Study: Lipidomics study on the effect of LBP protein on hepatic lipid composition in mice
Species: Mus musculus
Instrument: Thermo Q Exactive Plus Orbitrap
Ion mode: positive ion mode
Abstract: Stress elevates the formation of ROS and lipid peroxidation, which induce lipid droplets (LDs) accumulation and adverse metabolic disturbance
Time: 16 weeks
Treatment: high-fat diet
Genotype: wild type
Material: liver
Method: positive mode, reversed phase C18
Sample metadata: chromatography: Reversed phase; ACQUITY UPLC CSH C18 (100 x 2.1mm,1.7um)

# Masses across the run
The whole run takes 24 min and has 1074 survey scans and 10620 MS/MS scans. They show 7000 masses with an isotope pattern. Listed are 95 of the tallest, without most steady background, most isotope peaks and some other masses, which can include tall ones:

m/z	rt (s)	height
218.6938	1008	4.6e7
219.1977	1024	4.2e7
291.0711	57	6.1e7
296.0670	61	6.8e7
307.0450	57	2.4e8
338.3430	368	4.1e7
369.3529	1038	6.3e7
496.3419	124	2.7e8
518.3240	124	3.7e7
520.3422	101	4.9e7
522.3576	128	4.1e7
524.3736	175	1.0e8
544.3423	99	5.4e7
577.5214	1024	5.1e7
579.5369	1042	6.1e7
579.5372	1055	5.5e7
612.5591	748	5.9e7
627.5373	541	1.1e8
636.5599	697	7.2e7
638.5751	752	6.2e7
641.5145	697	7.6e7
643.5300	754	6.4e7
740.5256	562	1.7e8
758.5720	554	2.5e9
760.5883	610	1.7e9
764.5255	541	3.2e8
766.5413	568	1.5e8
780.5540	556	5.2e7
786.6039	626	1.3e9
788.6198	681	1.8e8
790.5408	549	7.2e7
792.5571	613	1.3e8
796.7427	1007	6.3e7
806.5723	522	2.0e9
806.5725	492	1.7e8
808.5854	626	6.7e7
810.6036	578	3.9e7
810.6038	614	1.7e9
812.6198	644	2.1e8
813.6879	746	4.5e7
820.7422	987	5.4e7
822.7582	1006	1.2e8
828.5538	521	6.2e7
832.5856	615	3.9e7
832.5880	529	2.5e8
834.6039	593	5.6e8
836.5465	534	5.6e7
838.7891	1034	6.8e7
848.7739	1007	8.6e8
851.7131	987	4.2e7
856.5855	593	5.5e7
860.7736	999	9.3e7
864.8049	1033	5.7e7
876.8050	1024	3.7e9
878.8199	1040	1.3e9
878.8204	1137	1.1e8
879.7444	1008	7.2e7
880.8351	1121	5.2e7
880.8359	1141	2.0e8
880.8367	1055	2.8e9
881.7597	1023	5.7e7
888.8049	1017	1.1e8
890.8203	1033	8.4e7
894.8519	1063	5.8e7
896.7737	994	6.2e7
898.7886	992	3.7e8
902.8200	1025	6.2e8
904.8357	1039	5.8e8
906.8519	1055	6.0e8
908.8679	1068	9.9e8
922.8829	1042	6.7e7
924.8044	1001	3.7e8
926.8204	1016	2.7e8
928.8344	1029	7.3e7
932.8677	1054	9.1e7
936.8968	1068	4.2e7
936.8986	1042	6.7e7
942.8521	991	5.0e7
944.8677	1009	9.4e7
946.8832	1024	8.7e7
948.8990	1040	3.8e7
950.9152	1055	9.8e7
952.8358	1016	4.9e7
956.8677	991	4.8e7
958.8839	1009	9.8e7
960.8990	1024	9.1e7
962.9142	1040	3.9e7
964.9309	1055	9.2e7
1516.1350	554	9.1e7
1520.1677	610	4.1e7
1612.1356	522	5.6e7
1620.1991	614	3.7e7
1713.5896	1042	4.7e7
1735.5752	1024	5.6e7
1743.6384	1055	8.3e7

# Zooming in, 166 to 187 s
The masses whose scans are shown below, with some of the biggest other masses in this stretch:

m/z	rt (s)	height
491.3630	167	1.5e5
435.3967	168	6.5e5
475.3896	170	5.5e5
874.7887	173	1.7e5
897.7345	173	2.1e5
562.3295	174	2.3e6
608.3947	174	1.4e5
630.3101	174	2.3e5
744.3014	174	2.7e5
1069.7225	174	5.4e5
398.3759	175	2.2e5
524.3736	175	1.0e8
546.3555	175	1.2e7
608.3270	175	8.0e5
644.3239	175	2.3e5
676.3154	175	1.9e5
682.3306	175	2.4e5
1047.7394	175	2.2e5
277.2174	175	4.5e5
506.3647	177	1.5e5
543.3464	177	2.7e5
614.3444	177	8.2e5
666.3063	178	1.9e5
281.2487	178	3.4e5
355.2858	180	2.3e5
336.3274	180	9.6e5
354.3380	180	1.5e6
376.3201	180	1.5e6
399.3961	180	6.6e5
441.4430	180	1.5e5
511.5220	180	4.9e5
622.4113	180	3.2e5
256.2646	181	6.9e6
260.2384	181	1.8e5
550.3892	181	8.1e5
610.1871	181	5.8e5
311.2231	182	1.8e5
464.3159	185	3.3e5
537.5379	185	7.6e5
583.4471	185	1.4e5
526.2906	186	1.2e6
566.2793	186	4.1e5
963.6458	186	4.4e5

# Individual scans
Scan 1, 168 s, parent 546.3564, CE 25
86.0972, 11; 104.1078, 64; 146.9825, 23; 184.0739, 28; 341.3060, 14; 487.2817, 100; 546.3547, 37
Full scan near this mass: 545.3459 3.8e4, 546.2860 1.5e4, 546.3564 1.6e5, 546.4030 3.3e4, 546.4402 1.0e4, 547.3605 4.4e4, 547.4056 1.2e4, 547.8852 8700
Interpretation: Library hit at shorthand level: LPC 18:0 | C26H54NO7P | [M+Na]+. (lysophosphatidylcholine).
Annotated peaks: 104.1078 = C5H14NO+; 146.9825 = C2H5NaO4P+; 487.2817 = C23H45NaO7P+ loss of C3H9N; 546.3547 = precursor

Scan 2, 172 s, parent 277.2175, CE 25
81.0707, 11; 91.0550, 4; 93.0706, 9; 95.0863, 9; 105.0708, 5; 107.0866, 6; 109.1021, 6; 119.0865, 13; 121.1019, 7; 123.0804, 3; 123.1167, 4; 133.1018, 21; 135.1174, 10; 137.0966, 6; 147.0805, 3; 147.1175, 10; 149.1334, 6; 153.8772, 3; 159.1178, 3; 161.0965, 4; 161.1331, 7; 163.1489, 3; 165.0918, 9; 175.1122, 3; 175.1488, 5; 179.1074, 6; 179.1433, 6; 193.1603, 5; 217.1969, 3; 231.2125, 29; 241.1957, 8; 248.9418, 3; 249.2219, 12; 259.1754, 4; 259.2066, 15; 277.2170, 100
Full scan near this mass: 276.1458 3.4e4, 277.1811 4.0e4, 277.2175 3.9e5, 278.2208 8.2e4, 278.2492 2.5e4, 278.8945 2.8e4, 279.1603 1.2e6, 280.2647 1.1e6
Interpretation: Composition C18H29O2+; not identified further. (p = 1.00).
Annotated peaks: 81.0707 = C6H9+ loss of C12H20O2; 91.0550 = C7H7+ loss of C11H22O2; 93.0706 = C7H9+ loss of C11H20O2; 95.0863 = C7H11+ loss of C11H18O2; 105.0708 = C8H9+ loss of C10H20O2; 107.0866 = C8H11+ loss of C10H18O2; 109.1021 = C8H13+ loss of C10H16O2; 119.0865 = C9H11+ loss of C9H18O2; 121.1019 = C9H13+ loss of C9H16O2; 133.1018 = C10H13+ loss of C8H16O2; 135.1174 = C10H15+ loss of C8H14O2; 137.0966 = C9H13O+ loss of C9H16O; 147.1175 = C11H15+ loss of C7H14O2; 149.1334 = C11H17+ loss of C7H12O2; 159.1178 = C12H15+ loss of C6H14O2; 161.0965 = C11H13O+ loss of C7H16O; 161.1331 = C12H17+ loss of C6H12O2; 163.1489 = C12H19+ loss of C6H10O2; 165.0918 = C10H13O2+ loss of C8H16; 175.1122 = C12H15O+ loss of C6H14O; 175.1488 = C13H19+ loss of C5H10O2; 179.1074 = C11H15O2+ loss of C7H14; 193.1603 = C13H21O+ loss of C5H8O; 217.1969 = C16H25+ loss of C2H4O2; 231.2125 = C17H27+ loss of CH2O2; 277.2170 = precursor

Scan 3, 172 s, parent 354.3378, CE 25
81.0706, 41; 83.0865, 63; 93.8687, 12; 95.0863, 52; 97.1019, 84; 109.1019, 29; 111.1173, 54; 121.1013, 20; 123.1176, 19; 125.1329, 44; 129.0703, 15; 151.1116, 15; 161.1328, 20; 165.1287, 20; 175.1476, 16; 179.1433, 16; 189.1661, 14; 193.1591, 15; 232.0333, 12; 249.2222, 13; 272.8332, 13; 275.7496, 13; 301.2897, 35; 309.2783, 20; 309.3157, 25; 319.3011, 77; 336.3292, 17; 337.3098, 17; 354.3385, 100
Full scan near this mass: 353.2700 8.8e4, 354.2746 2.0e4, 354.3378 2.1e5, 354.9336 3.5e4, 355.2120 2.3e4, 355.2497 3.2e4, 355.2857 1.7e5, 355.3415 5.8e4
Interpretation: Composition C22H44NO2+; not identified further. (p = 0.96).
Annotated peaks: 81.0706 = C6H9+; 83.0865 = C6H11+; 95.0863 = C7H11+; 97.1019 = C7H13+; 109.1019 = C8H13+; 111.1173 = C8H15+; 121.1013 = C9H13+; 123.1176 = C9H15+; 125.1329 = C9H17+; 161.1328 = C12H17+; 165.1287 = C11H17O+; 189.1661 = C14H21+; 319.3011 = C22H39O+ loss of H2O + NH3; 336.3292 = C22H42NO+ loss of H2O; 354.3385 = precursor

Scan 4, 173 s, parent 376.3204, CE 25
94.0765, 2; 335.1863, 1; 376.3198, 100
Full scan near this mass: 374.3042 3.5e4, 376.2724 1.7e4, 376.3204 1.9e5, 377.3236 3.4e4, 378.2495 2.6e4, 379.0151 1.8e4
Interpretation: Appears at about the same time as scan 3, and the two masses fit one molecule, C22H43NO2, as [M+H]+ there and [M+Na]+ here. That would make the ion C22H43NNaO2+.

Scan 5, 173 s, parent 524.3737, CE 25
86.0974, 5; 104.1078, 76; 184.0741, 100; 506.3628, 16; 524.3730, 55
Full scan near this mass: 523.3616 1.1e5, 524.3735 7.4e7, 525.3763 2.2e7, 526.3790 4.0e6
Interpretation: Appears at about the same time as scan 1, and together they fit one molecule, C26H54NO7P, as [M+Na]+ there and [M+H]+ here. Lipid: LPC 18:0 (C26H54NO7P, [M+H]+). Branching and the place of the chain on the backbone are not determined.
Annotated peaks: 86.0974 = C5H12N+; 104.1078 = C5H14NO+; 184.0741 = C5H15NO4P+; 506.3628 = C26H53NO6P+ loss of H2O; 524.3730 = precursor

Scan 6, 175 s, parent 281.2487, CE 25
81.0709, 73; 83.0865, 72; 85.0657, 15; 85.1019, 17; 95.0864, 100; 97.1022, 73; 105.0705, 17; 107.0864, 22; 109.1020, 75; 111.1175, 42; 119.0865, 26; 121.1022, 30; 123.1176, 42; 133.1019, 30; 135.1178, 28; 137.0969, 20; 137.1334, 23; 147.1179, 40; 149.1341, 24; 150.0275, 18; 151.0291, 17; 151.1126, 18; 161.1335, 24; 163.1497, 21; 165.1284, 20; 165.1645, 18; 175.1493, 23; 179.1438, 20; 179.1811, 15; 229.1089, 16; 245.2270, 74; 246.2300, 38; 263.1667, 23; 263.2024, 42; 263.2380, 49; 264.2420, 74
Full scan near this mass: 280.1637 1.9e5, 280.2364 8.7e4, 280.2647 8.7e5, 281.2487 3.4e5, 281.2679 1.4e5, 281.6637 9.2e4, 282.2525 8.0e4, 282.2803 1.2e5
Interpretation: Composition C18H33O2+; not identified further. (p = 1.00). Class: Fatty Acyls.
Annotated peaks: 81.0709 = C6H9+; 83.0865 = C6H11+ loss of C12H22O2; 85.0657 = C5H9O+ loss of C13H24O; 85.1019 = C6H13+ loss of C12H20O2; 95.0864 = C7H11+ loss of C11H22O2; 97.1022 = C7H13+ loss of C11H20O2; 105.0705 = C8H9+; 107.0864 = C8H11+ loss of C10H22O2; 109.1020 = C8H13+ loss of C10H20O2; 111.1175 = C8H15+ loss of C10H18O2; 119.0865 = C9H11+; 121.1022 = C9H13+ loss of C9H20O2; 123.1176 = C9H15+ loss of C9H18O2; 133.1019 = C10H13+; 135.1178 = C10H15+ loss of C8H18O2; 137.0969 = C9H13O+ loss of C9H20O; 137.1334 = C10H17+ loss of C8H16O2; 147.1179 = C11H15+; 149.1341 = C11H17+ loss of C7H16O2; 151.1126 = C10H15O+ loss of C8H18O; 163.1497 = C12H19+ loss of C6H14O2; 165.1284 = C11H17O+ loss of C7H16O; 165.1645 = C12H21+ loss of C6H12O2; 179.1438 = C12H19O+ loss of C6H14O; 179.1811 = C13H23+ loss of C5H10O2

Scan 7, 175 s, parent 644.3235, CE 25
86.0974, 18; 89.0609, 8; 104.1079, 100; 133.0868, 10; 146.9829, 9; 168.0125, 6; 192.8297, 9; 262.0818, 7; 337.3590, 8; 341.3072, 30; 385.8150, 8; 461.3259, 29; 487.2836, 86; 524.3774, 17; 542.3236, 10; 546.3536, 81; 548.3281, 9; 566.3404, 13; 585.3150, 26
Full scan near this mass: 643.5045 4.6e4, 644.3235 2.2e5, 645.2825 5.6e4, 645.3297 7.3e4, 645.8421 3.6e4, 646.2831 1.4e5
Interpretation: Fragments with one fitting formula: 133.0868 C6H13O3+, 104.1079 C5H14NO+, 89.0609 C4H9O2+, 86.0974 C5H12N+. Often a marker: 104.1079 (choline), 86.0974 (leucine or isoleucine immonium); isomers are possible. Tentative formulas, best first: C30H50N3O10S+ 0.11.

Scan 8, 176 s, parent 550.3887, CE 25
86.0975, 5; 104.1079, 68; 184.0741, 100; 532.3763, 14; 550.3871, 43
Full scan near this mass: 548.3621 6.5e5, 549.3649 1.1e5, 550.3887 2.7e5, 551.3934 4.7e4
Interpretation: Lipid: LPC 20:1 (C28H56NO7P, [M+H]+).
Annotated peaks: 86.0975 = C5H12N+; 104.1079 = C5H14NO+; 184.0741 = C5H15NO4P+; 550.3871 = precursor

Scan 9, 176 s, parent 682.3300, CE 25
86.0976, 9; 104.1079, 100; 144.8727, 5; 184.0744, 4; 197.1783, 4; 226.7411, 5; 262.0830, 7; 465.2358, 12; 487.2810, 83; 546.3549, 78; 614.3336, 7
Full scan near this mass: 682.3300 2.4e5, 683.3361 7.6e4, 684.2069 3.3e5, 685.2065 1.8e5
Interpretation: Fragments with one fitting formula: 104.1079 C5H14NO+, 86.0976 C5H12N+. Often a marker: 104.1079 (choline); isomers are possible.

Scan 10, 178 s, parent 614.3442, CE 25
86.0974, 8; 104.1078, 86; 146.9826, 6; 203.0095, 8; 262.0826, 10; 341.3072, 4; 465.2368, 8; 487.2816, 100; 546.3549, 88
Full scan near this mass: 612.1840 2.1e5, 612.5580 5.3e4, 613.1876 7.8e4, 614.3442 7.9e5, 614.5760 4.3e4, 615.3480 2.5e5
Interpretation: Fragments with one fitting formula: 104.1078 C5H14NO+, 86.0974 C5H12N+. Often a marker: 104.1078 (choline); isomers are possible.

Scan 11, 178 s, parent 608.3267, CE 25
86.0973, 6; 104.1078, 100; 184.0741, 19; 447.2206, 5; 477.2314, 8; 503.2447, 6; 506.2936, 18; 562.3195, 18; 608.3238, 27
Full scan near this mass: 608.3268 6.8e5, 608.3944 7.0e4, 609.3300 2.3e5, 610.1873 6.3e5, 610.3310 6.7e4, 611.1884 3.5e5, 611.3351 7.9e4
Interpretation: Fragments with one fitting formula: 104.1078 C5H14NO+, 86.0973 C5H12N+. Often a marker: 104.1078 (choline); isomers are possible.

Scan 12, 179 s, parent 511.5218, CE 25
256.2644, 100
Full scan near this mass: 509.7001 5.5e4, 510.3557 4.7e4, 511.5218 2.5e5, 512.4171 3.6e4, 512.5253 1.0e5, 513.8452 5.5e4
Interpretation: Ion formula probably C32H67N2O2+. This ion alone may not settle the call.

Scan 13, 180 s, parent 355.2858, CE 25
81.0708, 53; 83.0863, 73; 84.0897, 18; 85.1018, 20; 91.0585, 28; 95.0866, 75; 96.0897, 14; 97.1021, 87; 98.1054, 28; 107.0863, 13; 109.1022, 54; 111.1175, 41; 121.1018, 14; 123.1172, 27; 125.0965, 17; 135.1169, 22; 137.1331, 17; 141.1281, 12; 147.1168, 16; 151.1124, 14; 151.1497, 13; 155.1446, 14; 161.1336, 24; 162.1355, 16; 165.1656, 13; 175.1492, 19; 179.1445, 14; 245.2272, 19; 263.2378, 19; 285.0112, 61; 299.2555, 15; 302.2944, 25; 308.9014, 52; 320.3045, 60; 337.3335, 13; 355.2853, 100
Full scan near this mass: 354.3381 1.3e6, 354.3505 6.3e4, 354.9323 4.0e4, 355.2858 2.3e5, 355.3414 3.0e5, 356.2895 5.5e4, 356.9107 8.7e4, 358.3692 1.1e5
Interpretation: Ion formula probably C21H39O4+. A better scan would help confirm this. (p = 0.85) The spectrum may be mixed.
Annotated peaks: 81.0708 = C6H9+; 83.0863 = C6H11+; 85.1018 = C6H13+; 95.0866 = C7H11+; 97.1021 = C7H13+; 107.0863 = C8H11+; 109.1022 = C8H13+; 111.1175 = C8H15+; 121.1018 = C9H13+; 123.1172 = C9H15+; 125.0965 = C8H13O+; 137.1331 = C10H17+; 141.1281 = C9H17O+; 151.1124 = C10H15O+; 151.1497 = C11H19+; 155.1446 = C10H19O+; 161.1336 = C12H17+; 165.1656 = C12H21+ loss of C9H18O4; 175.1492 = C13H19+; 179.1445 = C12H19O+ loss of C9H20O3; 355.2853 = precursor

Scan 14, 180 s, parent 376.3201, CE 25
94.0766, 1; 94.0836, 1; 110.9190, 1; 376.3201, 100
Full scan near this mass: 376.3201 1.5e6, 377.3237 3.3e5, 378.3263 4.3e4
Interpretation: Elutes with scan 3, and the two masses fit one molecule, C22H43NO2, as [M+H]+ there and [M+Na]+ here. So this ion is probably C22H43NNaO2+.

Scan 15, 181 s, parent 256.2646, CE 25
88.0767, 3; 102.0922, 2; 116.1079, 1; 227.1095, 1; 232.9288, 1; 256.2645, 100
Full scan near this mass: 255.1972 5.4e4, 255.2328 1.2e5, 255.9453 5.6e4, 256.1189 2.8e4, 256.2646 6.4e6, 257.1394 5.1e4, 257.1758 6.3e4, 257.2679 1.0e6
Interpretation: [M+H]+ of C16H33NO; a weak lead is Palmitamide, CCCCCCCCCCCCCCCC(N)=O or something close to it. (p = 0.62).
Annotated peaks: 88.0767 = C4H10NO+ loss of C12H24; 102.0922 = C5H12NO+ loss of C11H22; 116.1079 = C6H14NO+ loss of C10H20; 256.2645 = precursor
Chance of each structure for C16H33NO [M+H]+: Palmitamide, CCCCCCCCCCCCCCCC(N)=O 38%; not listed 62%

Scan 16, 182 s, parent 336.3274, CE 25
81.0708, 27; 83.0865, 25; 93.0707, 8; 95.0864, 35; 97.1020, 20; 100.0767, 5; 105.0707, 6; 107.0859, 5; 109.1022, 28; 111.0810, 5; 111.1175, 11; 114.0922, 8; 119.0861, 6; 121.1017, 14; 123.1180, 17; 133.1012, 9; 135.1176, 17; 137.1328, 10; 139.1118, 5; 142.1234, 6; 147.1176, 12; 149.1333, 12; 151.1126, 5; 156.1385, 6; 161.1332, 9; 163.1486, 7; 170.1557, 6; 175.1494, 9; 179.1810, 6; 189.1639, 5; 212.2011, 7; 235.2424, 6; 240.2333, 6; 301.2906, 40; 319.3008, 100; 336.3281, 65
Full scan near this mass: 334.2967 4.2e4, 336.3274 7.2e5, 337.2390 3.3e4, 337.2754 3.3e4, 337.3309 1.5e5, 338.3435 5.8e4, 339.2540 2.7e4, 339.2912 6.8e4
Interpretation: Appears at about the same time as scan 3, and together they fit one molecule, C22H43NO2, as [M+H]+ there and [M+H-H2O]+ here. That would make the ion C22H42NO+.
Annotated peaks: 81.0708 = C6H9+; 83.0865 = C6H11+; 93.0707 = C7H9+; 95.0864 = C7H11+; 97.1020 = C7H13+; 100.0767 = C5H10NO+; 105.0707 = C8H9+; 107.0859 = C8H11+; 109.1022 = C8H13+; 111.0810 = C7H11O+; 111.1175 = C8H15+; 114.0922 = C6H12NO+; 119.0861 = C9H11+; 121.1017 = C9H13+; 123.1180 = C9H15+; 135.1176 = C10H15+; 137.1328 = C10H17+ loss of C12H25NO; 142.1234 = C8H16NO+ loss of C14H26; 147.1176 = C11H15+; 149.1333 = C11H17+ loss of C11H25NO; 151.1126 = C10H15O+ loss of C12H27N; 161.1332 = C12H17+; 163.1486 = C12H19+ loss of C10H23NO; 170.1557 = C10H20NO+ loss of C12H22; 175.1494 = C13H19+; 179.1810 = C13H23+ loss of C9H19NO; 240.2333 = C15H30NO+ loss of C7H12; 301.2906 = C22H37+ loss of H2O + NH3; 336.3281 = precursor

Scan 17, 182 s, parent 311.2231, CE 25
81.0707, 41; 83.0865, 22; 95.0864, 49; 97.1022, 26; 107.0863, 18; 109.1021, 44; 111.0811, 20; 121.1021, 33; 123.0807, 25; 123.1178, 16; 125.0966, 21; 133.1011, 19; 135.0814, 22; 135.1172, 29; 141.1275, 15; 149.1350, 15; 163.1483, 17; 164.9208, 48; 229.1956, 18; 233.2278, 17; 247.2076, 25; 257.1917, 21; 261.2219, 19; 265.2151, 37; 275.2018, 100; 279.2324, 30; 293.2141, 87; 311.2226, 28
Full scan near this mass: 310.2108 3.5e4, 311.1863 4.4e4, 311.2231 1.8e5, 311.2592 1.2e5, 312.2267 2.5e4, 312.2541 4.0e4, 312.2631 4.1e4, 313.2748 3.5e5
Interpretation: Composition C18H31O4+; not identified further. (p = 1.00).
Annotated peaks: 81.0707 = C6H9+; 83.0865 = C6H11+; 95.0864 = C7H11+; 97.1022 = C7H13+; 107.0863 = C8H11+; 109.1021 = C8H13+; 111.0811 = C7H11O+; 121.1021 = C9H13+ loss of C9H18O4; 123.0807 = C8H11O+ loss of C10H20O3; 123.1178 = C9H15+ loss of C9H16O4; 125.0966 = C8H13O+ loss of C10H18O3; 135.0814 = C9H11O+ loss of C9H20O3; 135.1172 = C10H15+ loss of C8H16O4; 233.2278 = C17H29+ loss of CH2O4; 247.2076 = C17H27O+ loss of CH2O2 + H2O; 257.1917 = C18H25O+ loss of 3 H2O; 293.2141 = C18H29O3+ loss of H2O; 311.2226 = precursor

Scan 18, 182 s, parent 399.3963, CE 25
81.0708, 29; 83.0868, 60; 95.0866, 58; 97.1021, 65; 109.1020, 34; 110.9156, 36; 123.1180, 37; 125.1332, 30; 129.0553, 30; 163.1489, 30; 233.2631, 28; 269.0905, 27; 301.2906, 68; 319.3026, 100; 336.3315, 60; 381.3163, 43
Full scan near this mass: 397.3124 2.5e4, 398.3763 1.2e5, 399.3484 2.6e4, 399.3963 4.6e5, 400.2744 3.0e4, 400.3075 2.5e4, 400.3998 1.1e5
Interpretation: Ion formula probably C24H51N2O2+. This ion alone may not settle the call.

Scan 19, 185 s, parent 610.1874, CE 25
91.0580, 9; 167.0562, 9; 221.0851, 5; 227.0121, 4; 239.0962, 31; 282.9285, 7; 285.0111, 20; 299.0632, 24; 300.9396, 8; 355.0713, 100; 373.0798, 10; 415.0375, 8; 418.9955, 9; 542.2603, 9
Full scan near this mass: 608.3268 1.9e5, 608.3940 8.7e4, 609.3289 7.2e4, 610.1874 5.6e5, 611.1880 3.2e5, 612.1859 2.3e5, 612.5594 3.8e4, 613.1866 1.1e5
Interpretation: Reads as siloxane background ion. (p = 0.95)

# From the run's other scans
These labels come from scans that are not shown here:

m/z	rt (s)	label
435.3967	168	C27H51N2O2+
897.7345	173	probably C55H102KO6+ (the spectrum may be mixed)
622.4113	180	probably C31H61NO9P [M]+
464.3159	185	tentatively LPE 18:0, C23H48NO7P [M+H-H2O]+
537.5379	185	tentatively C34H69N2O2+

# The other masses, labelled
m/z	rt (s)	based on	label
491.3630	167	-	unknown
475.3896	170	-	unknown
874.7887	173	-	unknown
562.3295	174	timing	probably [M+K]+ of the molecule that gives 524.3736 (LPC 18:0)
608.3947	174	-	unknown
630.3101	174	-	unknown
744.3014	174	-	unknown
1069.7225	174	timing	probably [2M+Na]+ of the molecule that gives 524.3736 (LPC 18:0)
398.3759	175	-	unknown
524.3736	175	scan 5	LPC 18:0, C26H54NO7P [M+H]+
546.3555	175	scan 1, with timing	probably [M+Na]+ of the molecule that gives 524.3736 (LPC 18:0)
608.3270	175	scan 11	unknown
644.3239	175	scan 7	unknown
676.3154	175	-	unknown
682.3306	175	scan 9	unknown
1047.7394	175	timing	probably [2M+H]+ of the molecule that gives 524.3736 (LPC 18:0)
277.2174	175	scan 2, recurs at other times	C18H29O2+ (perhaps background, or a peak's tail)
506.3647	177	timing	probably [M+H-H2O]+ of the molecule that gives 524.3736 (LPC 18:0)
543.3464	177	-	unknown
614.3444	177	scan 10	unknown
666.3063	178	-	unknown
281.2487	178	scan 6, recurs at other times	C18H33O2+ (perhaps background, or a peak's tail)
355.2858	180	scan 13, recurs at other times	tentatively C21H39O4+ (the spectrum may be mixed) (perhaps background, or a peak's tail)
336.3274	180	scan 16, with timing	probably [M+H-H2O]+ of the molecule that gives 354.3380 (C22H43NO2)
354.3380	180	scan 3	C22H44NO2+, which with 376.3201 and 336.3274 fits [M+H]+ of C22H43NO2
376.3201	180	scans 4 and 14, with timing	probably [M+Na]+ of the molecule that gives 354.3380 (C22H43NO2)
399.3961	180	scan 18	tentatively C24H51N2O2+
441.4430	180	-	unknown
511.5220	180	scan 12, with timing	probably [2M+H]+ of the molecule that gives 256.2646 (tentatively Palmitamide or an isomer), usually a lab contaminant
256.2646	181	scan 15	tentatively Palmitamide or an isomer, C16H33NO [M+H]+, usually a lab contaminant
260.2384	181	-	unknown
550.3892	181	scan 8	LPC 20:1, C28H56NO7P [M+H]+
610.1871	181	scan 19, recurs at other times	probably a siloxane background ion (perhaps background, or a peak's tail)
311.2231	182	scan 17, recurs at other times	C18H31O4+ (perhaps background, or a peak's tail)
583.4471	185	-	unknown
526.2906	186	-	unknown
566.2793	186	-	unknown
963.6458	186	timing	probably [2M+H]+ of the molecule that gives 464.3159 (tentatively LPE 18:0)

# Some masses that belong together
- At 175 s, 6 masses probably come from one molecule, LPC 18:0 (C26H54NO7P): 524.3736 [M+H]+, 546.3555 [M+Na]+, 562.3295 [M+K]+, 506.3647 [M+H-H2O]+, 1047.7394 [2M+H]+ and 1069.7225 [2M+Na]+.
- At 180 s, 3 masses probably come from one molecule, C22H43NO2: 354.3380 [M+H]+, 376.3201 [M+Na]+ and 336.3274 [M+H-H2O]+.
- At 181 s, 2 masses probably come from one molecule, tentatively Palmitamide or an isomer (C16H33NO), usually a lab contaminant: 256.2646 [M+H]+ and 511.5220 [2M+H]+.
- At 185 s, 2 masses probably come from one molecule, tentatively LPE 18:0 (C23H48NO7P): 464.3159 [M+H-H2O]+ and 963.6458 [2M+H]+.